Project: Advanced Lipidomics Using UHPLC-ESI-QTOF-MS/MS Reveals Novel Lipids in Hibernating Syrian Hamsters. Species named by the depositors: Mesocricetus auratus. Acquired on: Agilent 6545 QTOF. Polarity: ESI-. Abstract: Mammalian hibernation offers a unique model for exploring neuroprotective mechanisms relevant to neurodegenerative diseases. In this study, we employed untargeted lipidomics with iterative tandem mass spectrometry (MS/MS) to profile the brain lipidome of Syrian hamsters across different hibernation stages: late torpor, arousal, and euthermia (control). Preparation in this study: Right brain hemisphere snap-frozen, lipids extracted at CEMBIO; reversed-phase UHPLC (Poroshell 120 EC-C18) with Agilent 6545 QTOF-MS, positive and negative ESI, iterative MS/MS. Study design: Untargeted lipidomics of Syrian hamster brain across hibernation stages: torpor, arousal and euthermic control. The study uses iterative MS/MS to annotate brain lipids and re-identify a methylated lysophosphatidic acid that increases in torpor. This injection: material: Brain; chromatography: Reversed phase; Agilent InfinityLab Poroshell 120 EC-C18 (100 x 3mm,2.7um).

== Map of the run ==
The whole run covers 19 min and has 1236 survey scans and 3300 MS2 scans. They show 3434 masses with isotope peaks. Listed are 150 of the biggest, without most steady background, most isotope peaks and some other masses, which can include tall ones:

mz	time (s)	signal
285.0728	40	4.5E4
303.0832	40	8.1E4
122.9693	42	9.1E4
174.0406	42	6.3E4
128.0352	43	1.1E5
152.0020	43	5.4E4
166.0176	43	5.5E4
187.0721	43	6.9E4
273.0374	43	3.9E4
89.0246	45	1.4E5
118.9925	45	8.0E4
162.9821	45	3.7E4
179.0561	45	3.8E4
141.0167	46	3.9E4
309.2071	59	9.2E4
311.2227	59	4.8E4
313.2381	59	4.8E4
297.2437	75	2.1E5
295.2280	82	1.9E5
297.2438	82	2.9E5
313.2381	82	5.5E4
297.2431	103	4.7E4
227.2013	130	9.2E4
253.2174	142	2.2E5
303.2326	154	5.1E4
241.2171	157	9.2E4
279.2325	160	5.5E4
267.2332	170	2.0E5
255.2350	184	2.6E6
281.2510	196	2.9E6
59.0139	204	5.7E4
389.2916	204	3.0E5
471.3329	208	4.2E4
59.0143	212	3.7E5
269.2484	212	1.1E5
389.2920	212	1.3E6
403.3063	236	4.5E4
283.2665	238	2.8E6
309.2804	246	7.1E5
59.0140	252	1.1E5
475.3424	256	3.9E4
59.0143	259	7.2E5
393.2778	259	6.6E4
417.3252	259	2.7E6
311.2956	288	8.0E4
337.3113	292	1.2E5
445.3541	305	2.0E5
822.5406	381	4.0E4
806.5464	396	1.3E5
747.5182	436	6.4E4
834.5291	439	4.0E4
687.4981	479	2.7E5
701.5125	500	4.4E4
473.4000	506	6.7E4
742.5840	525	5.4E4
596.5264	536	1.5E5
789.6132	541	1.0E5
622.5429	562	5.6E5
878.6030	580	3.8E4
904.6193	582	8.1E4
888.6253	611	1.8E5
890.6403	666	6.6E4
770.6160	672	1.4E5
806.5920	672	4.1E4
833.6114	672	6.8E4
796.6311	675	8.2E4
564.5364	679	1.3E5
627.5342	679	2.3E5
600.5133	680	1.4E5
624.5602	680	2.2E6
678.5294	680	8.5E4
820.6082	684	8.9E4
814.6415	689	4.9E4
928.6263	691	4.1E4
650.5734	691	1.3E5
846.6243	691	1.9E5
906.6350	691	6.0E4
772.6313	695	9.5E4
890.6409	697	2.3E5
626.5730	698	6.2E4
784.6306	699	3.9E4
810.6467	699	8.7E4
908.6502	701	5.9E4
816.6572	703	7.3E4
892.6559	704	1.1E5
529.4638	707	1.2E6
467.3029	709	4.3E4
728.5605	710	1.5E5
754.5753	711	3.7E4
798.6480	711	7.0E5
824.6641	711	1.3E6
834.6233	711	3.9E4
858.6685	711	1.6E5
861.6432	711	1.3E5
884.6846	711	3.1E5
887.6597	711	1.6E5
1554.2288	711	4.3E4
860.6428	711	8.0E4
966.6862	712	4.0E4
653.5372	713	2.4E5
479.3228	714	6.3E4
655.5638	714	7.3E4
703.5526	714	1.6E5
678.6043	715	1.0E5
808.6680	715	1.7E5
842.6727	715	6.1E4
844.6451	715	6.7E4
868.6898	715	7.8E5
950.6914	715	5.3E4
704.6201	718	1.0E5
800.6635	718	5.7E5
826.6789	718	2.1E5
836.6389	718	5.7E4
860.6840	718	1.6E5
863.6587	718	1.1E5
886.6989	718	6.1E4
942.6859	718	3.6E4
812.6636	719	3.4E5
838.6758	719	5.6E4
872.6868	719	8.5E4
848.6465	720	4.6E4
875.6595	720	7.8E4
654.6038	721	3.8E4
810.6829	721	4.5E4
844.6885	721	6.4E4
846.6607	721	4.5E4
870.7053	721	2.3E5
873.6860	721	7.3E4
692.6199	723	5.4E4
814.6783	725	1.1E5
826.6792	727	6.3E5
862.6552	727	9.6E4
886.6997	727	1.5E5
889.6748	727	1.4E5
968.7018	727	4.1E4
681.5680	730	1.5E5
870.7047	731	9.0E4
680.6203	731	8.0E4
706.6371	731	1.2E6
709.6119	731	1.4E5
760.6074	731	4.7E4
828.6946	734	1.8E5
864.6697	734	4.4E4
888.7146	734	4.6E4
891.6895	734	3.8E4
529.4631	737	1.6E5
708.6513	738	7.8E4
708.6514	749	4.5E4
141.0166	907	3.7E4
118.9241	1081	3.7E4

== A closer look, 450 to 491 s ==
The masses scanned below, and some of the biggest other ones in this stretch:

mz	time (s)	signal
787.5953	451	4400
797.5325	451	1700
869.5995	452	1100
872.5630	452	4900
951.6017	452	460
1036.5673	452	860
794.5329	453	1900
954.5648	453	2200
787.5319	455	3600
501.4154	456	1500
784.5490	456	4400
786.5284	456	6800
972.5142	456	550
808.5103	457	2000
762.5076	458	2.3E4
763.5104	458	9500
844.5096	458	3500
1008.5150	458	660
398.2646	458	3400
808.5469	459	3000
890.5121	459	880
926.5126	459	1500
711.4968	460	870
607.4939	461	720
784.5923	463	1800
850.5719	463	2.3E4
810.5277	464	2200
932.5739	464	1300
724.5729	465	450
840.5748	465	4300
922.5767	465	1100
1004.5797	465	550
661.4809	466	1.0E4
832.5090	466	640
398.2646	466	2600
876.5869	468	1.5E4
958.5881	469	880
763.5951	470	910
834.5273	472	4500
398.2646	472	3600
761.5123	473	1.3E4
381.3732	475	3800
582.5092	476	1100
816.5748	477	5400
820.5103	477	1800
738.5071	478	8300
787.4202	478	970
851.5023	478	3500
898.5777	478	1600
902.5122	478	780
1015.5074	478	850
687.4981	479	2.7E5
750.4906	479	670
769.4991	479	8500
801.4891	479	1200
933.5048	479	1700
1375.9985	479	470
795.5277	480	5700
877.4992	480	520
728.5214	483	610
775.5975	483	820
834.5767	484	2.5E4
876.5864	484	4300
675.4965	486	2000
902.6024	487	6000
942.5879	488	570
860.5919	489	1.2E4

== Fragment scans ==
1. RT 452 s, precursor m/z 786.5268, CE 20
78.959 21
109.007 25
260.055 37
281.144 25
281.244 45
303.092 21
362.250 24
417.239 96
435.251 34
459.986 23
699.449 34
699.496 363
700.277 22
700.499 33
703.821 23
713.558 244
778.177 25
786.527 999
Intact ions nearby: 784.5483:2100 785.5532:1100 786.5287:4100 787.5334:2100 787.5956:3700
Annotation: Likely formula C42H78NO10P ([M-H]-, ion C42H77NO10P-). Likely class: Glycerophospholipids.
Annotated peaks: 786.527: C42H77NO10P- precursor | 699.496: C39H72O8P- | 435.251: C21H40O7P- | 417.239: C21H38O6P- | 260.055: C13H10NO5- | 78.959: O3P-

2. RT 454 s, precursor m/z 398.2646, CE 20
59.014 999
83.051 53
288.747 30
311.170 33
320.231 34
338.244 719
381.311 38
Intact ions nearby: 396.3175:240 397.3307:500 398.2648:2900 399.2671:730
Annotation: Mass differences fit C2H4O2 to 338.244. Fragments with one fitting formula: 59.014 C2H3O2-. Ranked ion formulas (unconfirmed): C20H36N3O5-, score 0.42. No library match.

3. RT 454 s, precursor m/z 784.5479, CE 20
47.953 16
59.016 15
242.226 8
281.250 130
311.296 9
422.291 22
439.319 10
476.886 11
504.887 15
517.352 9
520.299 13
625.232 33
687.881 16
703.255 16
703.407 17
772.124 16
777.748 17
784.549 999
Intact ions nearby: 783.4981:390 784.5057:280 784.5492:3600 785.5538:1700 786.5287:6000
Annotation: Tentative composition C43H79NO9P-.

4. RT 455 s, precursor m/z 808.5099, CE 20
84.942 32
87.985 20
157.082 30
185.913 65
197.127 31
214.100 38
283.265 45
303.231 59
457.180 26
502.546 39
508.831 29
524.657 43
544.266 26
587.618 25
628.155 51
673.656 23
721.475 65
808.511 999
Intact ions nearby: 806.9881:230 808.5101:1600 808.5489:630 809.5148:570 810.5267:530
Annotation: Appears at about the same time as scan 1, and the two masses fit one molecule, C42H78NO10P, as [M-H]- there and [M+Na-2H]- here. The ion is then C42H76NNaO10P-.

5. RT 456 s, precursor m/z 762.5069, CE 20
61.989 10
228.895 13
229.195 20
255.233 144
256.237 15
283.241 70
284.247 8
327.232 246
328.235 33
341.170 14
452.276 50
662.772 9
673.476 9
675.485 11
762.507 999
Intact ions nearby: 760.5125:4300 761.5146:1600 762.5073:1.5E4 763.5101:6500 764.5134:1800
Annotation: Composition C43H73NO8P-; not identified further. Likely class: Glycerophospholipids.
Annotated peaks: 762.507: C43H73NO8P- precursor | 452.276: C21H43NO7P- | 327.232: C22H31O2- | 283.241: C21H31- | 255.233: C16H31O2-

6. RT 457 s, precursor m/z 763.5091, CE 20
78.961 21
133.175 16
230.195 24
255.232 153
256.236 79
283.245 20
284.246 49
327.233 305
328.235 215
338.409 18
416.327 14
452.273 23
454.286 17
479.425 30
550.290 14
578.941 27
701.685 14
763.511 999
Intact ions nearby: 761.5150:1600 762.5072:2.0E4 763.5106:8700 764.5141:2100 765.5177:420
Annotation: Likely the lipid PE 38:6 (C43H74NO8P, [M-H]-). The selected precursor is its M+1 isotope peak.

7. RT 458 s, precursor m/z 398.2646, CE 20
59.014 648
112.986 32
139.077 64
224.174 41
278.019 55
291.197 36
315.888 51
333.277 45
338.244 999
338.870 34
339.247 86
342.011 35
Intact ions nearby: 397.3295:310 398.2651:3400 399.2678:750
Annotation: Tentative composition C20H36N3O5-.
Annotated peaks: 338.244: C18H32N3O3- | 139.077: C8H11O2- | 59.014: C2H3O2-

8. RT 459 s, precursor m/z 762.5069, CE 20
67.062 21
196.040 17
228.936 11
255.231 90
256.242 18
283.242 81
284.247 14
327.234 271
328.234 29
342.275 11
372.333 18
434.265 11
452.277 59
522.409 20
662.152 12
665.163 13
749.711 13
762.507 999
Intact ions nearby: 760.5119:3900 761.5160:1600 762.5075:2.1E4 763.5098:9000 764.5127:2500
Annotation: Likely formula C43H74NO8P ([M-H]-, ion C43H73NO8P-). Likely class: Glycerophospholipids.
Annotated peaks: 762.507: C43H73NO8P- precursor | 522.409: C31H57NO3P- | 452.277: C21H43NO7P- | 327.234: C22H31O2- | 283.242: C21H31-

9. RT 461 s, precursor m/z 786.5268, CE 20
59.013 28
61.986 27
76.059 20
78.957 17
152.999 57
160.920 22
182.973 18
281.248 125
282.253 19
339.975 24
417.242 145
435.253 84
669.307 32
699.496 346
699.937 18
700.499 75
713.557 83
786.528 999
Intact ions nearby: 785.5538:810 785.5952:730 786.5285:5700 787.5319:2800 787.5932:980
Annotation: Level 3: PS 18:1_18:1 | C42H78NO10P | [M-H]-. Chain lengths come from the fragments; sn-positions and double-bond positions are open.
Annotated peaks: 786.528: C42H77NO10P- precursor | 699.496: C39H72O8P- | 435.253: C24H38NO4P-• | 281.248: C18H33O2- | 59.013: C2H3O2-

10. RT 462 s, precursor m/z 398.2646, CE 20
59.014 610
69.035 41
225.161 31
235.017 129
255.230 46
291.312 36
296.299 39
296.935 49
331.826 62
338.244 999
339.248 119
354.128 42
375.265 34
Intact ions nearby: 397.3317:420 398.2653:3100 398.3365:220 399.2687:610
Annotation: Mass differences fit C2H4O2 to 338.244. Fragments with one fitting formula: 59.014 C2H3O2-. Ranked ion formulas (unconfirmed): C20H36N3O5-, score 0.50. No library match.

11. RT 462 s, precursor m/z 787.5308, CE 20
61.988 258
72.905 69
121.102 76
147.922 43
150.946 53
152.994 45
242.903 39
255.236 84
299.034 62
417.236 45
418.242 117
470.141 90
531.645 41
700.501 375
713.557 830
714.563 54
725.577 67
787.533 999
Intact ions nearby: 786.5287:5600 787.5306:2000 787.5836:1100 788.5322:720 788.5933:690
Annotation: Composition C42H77NO10P-; not identified further. The selected precursor is its M+1 isotope peak.

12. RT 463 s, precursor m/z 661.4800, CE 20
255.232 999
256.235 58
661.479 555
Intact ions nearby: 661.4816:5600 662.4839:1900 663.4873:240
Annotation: [M-H]- of C36H71O8P; a weak lead is CCCCCCCCCCCCCCCC(=O)OCC(COP(=O)(O)OC)OC(=O)CCCCCCCCCCCCCCC or something close to it. Likely class: Glycerophospholipids.
Annotated peaks: 661.479: C36H70O8P- precursor | 255.232: C16H31O2-

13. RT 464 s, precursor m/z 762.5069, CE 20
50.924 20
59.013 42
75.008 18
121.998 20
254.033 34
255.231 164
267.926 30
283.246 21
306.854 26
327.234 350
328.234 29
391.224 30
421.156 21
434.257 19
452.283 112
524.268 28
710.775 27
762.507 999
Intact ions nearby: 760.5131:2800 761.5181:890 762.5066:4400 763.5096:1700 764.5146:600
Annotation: Likely the lipid PE 38:6 (C43H74NO8P, [M-H]-).
Annotated peaks: 762.507: C43H73NO8P- precursor | 391.224: C19H36O6P- | 327.234: C22H31O2- | 75.008: C2H3O3- | 59.013: C2H3O2-

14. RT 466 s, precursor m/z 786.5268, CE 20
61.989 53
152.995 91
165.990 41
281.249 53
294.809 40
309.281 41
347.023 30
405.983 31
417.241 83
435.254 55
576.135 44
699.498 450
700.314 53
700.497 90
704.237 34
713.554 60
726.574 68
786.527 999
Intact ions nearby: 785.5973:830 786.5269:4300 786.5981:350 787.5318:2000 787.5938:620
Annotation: Composition C42H77NO10P-; not identified further.

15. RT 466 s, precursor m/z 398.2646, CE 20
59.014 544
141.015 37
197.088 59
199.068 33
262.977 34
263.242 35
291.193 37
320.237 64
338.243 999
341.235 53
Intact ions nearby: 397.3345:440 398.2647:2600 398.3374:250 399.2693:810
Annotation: Mass differences fit C2H4O2 to 338.243. Fragments with one fitting formula: 59.014 C2H3O2-. Ranked ion formulas (unconfirmed): C20H36N3O5-, score 0.38. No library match.

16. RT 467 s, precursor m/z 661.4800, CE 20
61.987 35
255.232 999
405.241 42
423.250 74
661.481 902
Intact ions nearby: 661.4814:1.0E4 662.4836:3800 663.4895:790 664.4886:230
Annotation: [M-H]- of C36H71O8P; a weak lead is CCCCCCCCCCCCCCCC(=O)OCC(COP(=O)(O)OC)OC(=O)CCCCCCCCCCCCCCC or something close to it. Likely class: Glycerophospholipids.
Annotated peaks: 661.481: C36H70O8P- precursor | 423.250: C20H40O7P- | 405.241: C20H38O6P- | 255.232: C16H31O2-

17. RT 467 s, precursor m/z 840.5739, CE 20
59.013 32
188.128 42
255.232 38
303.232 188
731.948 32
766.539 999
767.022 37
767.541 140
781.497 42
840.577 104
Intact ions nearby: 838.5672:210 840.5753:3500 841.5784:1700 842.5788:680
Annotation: Composition C46H83NO10P-; not identified further. Likely class: Glycerophospholipids.
Annotated peaks: 840.577: C46H83NO10P- precursor | 766.539: C43H77NO8P- | 303.232: C20H31O2- | 188.128: C9H18NO3-

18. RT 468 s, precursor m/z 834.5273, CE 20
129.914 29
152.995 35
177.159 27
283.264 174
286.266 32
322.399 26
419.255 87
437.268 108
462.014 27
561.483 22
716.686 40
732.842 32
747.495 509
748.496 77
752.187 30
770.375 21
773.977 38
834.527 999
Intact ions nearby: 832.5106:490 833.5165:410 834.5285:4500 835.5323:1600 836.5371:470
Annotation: Composition C46H77NO10P-; not identified further. Likely class: Glycerophospholipids.
Annotated peaks: 834.527: C46H77NO10P- precursor | 747.495: C43H72O8P- | 419.255: C21H40O6P- | 283.264: C18H35O2- | 152.995: C3H6O5P-

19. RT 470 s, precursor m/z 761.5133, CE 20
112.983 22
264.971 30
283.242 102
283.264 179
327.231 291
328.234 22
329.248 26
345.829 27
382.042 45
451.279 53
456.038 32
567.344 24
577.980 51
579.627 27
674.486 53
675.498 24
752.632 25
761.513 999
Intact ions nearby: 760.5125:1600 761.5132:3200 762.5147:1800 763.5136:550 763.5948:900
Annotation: Likely formula C44H75O8P ([M-H]-, ion C44H74O8P-). Likely class: Glycerophospholipids. This scan alone may not settle the call.
Possible structures for C44H75O8P [M-H]- (probability): CCC=CCC=CCC=CCC=CCC=CCC=CCCC(=O)OC(COC(=O)CCCCCCCCCCCCCCCC)COP(=O)(O)OCC 0.11 | CCC=CCC=CCC=CCC=CCC=CCC=CCCC(=O)OC(COC(=O)CCCCCCCCCCCCCCCCC)COP(=O)(O)OC 0.09 | CCC=CCC=CCC=CCC=CCC=CCC=CCCC(=O)OC(COC(=O)CCCCCCCCCCCCCCC)COP(=O)(O)OCCC 0.08 | something else 0.72
Annotated peaks: 761.513: C44H74O8P- precursor | 567.344: C31H52O7P- | 329.248: C22H33O2- | 283.264: C18H35O2- | 283.242: C21H31-

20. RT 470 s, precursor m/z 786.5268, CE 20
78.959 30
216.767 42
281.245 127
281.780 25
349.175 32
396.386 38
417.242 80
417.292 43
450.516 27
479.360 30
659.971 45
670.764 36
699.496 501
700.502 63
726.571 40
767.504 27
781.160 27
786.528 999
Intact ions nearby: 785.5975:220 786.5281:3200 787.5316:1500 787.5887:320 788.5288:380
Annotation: Likely the lipid PS 36:2 (C42H78NO10P, [M-H]-).
Annotated peaks: 786.528: C42H77NO10P- precursor | 699.496: C39H72O8P- | 417.242: C28H33O3- | 78.959: O3P-

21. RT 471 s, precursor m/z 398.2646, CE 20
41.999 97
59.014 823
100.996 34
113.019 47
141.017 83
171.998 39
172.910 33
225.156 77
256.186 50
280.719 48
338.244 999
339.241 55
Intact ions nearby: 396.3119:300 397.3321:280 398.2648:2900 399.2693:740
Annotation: Mass differences fit C2H4O2 to 338.244. Fragments with one fitting formula: 59.014 C2H3O2-. Ranked ion formulas (unconfirmed): C20H36N3O5-, score 0.31. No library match.

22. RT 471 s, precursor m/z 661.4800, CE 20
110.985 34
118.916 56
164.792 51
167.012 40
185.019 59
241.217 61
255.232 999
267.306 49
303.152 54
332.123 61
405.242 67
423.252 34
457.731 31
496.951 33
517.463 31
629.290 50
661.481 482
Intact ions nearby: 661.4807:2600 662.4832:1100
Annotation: Likely CCCCCCCCCCCCCCCC(=O)OCC(COP(=O)(O)OC)OC(=O)CCCCCCCCCCCCCCC or a close isomer (C36H71O8P, [M-H]-). Likely class: Glycerophospholipids.
Possible structures for C36H71O8P [M-H]- (probability): CCCCCCCCCCCCCCCC(=O)OCC(COP(=O)(O)OC)OC(=O)CCCCCCCCCCCCCCC 0.43 | CCCCCCCCCCCCCCCCC(=O)OC(COC(=O)CCCCCCCCCCCCCC)COP(=O)(O)OC 0.10 | CCCCCCCCCCCCCCCC(=O)OC(COC(=O)CCCCCCCCCCCCCC)COP(=O)(O)OCC 0.03 | something else 0.44
Annotated peaks: 661.481: C36H70O8P- precursor | 405.242: C20H38O6P- | 267.306: C19H39- | 255.232: C16H31O2- | 241.217: C15H29O2-

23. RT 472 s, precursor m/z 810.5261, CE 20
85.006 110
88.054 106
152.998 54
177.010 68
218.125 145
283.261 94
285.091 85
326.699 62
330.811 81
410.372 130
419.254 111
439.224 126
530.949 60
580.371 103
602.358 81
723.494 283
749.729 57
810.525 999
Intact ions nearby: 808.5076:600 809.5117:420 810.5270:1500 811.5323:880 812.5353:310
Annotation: Tentative composition C44H77NO10P-.

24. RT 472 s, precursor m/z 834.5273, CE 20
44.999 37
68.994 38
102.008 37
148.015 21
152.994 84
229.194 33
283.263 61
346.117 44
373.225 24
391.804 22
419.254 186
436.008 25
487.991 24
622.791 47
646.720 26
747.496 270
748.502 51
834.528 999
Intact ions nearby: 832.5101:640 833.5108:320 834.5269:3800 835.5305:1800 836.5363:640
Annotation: Likely the lipid PS 40:6 (C46H78NO10P, [M-H]-).
Annotated peaks: 834.528: C46H77NO10P- precursor | 747.496: C43H72O8P- | 419.254: C21H40O6P- | 346.117: C15H23O7P-• | 283.263: C18H35O2- | 44.999: CHO2-

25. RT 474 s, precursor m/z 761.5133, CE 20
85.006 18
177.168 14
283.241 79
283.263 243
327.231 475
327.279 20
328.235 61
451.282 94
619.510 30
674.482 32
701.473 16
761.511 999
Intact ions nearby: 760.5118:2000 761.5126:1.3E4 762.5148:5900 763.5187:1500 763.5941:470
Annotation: Likely formula C44H75O8P ([M-H]-, ion C44H74O8P-). Likely class: Glycerophospholipids. This scan alone may not settle the call.
Possible structures for C44H75O8P [M-H]- (probability): CCC=CCC=CCC=CCC=CCC=CCC=CCCC(=O)OC(COC(=O)CCCCCCCCCCCCCCCC)COP(=O)(O)OCC 0.11 | CCC=CCC=CCC=CCC=CCC=CCC=CCCC(=O)OC(COC(=O)CCCCCCCCCCCCCCCCC)COP(=O)(O)OC 0.09 | CCC=CCC=CCC=CCC=CCC=CCC=CCCC(=O)OC(COC(=O)CCCCCCCCCCCCCCC)COP(=O)(O)OCCC 0.08 | something else 0.72
Annotated peaks: 761.511: C44H74O8P- precursor | 619.510: C42H67O3- | 451.282: C22H44O7P- | 327.231: C22H31O2- | 283.263: C18H35O2- | 283.241: C21H31-

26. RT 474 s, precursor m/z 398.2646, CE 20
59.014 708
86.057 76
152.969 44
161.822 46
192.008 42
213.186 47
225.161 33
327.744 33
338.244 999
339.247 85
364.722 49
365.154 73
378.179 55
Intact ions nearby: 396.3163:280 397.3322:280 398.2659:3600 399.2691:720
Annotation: Tentative composition C20H36N3O5-.
Annotated peaks: 338.244: C18H32N3O3- | 213.186: C13H25O2- | 59.014: C2H3O2-

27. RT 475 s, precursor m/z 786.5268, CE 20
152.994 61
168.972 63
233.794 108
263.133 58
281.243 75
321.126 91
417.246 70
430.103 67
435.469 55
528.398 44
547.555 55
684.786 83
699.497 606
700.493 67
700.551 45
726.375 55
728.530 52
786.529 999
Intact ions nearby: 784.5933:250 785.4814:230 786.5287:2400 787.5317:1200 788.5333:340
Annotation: Likely formula C42H78NO10P ([M-H]-, ion C42H77NO10P-). Likely class: Glycerophospholipids.
Annotated peaks: 786.529: C42H77NO10P- precursor | 700.493: C38H71NO8P- | 699.497: C39H72O8P- | 417.246: C31H31N-• | 321.126: C17H22O4P-

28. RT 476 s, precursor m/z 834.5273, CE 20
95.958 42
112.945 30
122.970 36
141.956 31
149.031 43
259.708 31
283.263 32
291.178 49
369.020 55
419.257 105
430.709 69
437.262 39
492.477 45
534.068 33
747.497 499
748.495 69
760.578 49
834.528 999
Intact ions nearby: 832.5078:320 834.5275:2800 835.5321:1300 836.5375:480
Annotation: Likely the lipid PS 40:6 (C46H78NO10P, [M-H]-).
Annotated peaks: 834.528: C46H77NO10P- precursor | 747.497: C43H72O8P- | 492.477: C32H62NO2- | 283.263: C18H35O2-

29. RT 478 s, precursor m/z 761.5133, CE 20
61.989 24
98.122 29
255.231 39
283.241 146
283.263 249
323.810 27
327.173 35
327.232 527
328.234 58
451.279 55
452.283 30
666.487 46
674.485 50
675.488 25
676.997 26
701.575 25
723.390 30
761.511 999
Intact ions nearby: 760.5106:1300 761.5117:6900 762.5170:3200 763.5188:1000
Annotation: Likely formula C44H75O8P ([M-H]-, ion C44H74O8P-). Likely class: Glycerophospholipids.
Possible structures for C44H75O8P [M-H]- (probability): CCC=CCC=CCC=CCC=CCC=CCC=CCCC(=O)OC(COC(=O)CCCCCCCCCCCCCCCC)COP(=O)(O)OCC 0.16 | CCC=CCC=CCC=CCC=CCC=CCC=CCCC(=O)OC(COC(=O)CCCCCCCCCCCCCCCCC)COP(=O)(O)OC 0.12 | CCC=CCC=CCC=CCC=CCC=CCC=CCCC(=O)OC(COC(=O)CCCCCCCCCCCCCCC)COP(=O)(O)OCCC 0.12 | something else 0.60
Annotated peaks: 761.511: C44H74O8P- precursor | 327.232: C22H31O2- | 283.263: C18H35O2-

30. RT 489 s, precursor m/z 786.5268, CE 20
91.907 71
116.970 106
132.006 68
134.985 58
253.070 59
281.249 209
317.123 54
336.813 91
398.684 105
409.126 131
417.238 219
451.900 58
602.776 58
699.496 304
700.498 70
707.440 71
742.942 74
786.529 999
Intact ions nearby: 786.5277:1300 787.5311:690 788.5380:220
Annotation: Level 3: PS 18:1_18:1 | C42H78NO10P | [M-H]-. Chain lengths come from the fragments; sn-positions and double-bond positions are open.
Annotated peaks: 786.529: C42H77NO10P- precursor | 699.496: C39H72O8P- | 417.238: C21H38O6P- | 409.126: C16H26O10P- | 281.249: C18H33O2- | 134.985: C3H4O4P-

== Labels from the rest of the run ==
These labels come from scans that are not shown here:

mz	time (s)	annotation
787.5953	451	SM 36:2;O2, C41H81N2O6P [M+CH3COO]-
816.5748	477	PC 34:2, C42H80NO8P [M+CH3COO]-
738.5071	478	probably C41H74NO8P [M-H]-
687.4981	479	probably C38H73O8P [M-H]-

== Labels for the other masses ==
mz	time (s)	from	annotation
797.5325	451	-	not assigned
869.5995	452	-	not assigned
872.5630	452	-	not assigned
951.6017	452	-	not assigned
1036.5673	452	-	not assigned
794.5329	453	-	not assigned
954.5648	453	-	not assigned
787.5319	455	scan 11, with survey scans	probably an isotope peak of 786.5284
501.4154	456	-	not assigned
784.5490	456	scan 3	tentatively C43H79NO9P-
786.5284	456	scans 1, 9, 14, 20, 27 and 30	PS 18:1_18:1, C42H78NO10P [M-H]-
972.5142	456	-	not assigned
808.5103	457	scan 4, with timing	probably C42H76NNaO10P-, though it may just be [M+HCOO]- of the molecule that gives 762.5076 (likely PE 38:6)
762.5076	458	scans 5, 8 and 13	likely PE 38:6, C43H74NO8P [M-H]-
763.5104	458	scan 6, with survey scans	probably an isotope peak of 762.5076
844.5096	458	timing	probably [M-H+CH3COONa]- of the molecule that gives 762.5076 (likely PE 38:6)
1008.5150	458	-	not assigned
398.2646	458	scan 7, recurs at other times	tentatively C20H36N3O5- (perhaps background, or a peak's tail)
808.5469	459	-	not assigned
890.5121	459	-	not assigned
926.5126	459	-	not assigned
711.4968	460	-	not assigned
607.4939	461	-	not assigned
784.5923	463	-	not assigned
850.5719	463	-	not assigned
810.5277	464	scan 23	tentatively C44H77NO10P-
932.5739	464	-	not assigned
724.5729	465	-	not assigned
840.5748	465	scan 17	C46H83NO10P-
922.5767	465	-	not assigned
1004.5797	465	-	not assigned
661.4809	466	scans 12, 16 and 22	likely CCCCCCCCCCCCCCCC(=O)OCC(COP(=O)(O)OC)OC(=O)CCCCCCCCCCCCCCC or an isomer, C36H71O8P [M-H]-
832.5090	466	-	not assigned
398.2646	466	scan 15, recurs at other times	not assigned (perhaps background, or a peak's tail)
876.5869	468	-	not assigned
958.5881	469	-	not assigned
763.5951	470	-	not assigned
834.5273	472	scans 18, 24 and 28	likely PS 40:6, C46H78NO10P [M-H]-
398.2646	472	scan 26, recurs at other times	tentatively C20H36N3O5- (perhaps background, or a peak's tail)
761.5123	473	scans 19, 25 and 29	probably C44H75O8P [M-H]-
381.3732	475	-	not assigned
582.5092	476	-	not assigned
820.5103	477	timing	probably [M-H+CH3COONa]- of the molecule that gives 738.5071 (C41H74NO8P)
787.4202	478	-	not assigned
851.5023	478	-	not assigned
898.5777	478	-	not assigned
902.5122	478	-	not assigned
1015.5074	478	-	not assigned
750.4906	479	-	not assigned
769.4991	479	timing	probably [M-H+CH3COONa]- of the molecule that gives 687.4981 (C38H73O8P)
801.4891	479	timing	probably [M+CF3COO]- of the molecule that gives 687.4981 (C38H73O8P)
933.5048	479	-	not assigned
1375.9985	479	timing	probably [2M-H]- of the molecule that gives 687.4981 (C38H73O8P)
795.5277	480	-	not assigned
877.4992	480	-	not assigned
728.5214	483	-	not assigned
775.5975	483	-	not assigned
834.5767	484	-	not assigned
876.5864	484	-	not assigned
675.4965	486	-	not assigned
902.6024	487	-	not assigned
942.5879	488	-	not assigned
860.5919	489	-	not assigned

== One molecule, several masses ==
- At 458 s, 2 masses probably come from one molecule, likely PE 38:6 (C43H74NO8P): 762.5076 [M-H]- and 844.5096 [M-H+CH3COONa]-.
- At 478 s, 2 masses probably come from one molecule, C41H74NO8P: 738.5071 [M-H]- and 820.5103 [M-H+CH3COONa]-.
- At 479 s, 4 masses probably come from one molecule, C38H73O8P: 687.4981 [M-H]-, 769.4991 [M-H+CH3COONa]-, 801.4891 [M+CF3COO]- and 1375.9985 [2M-H]-.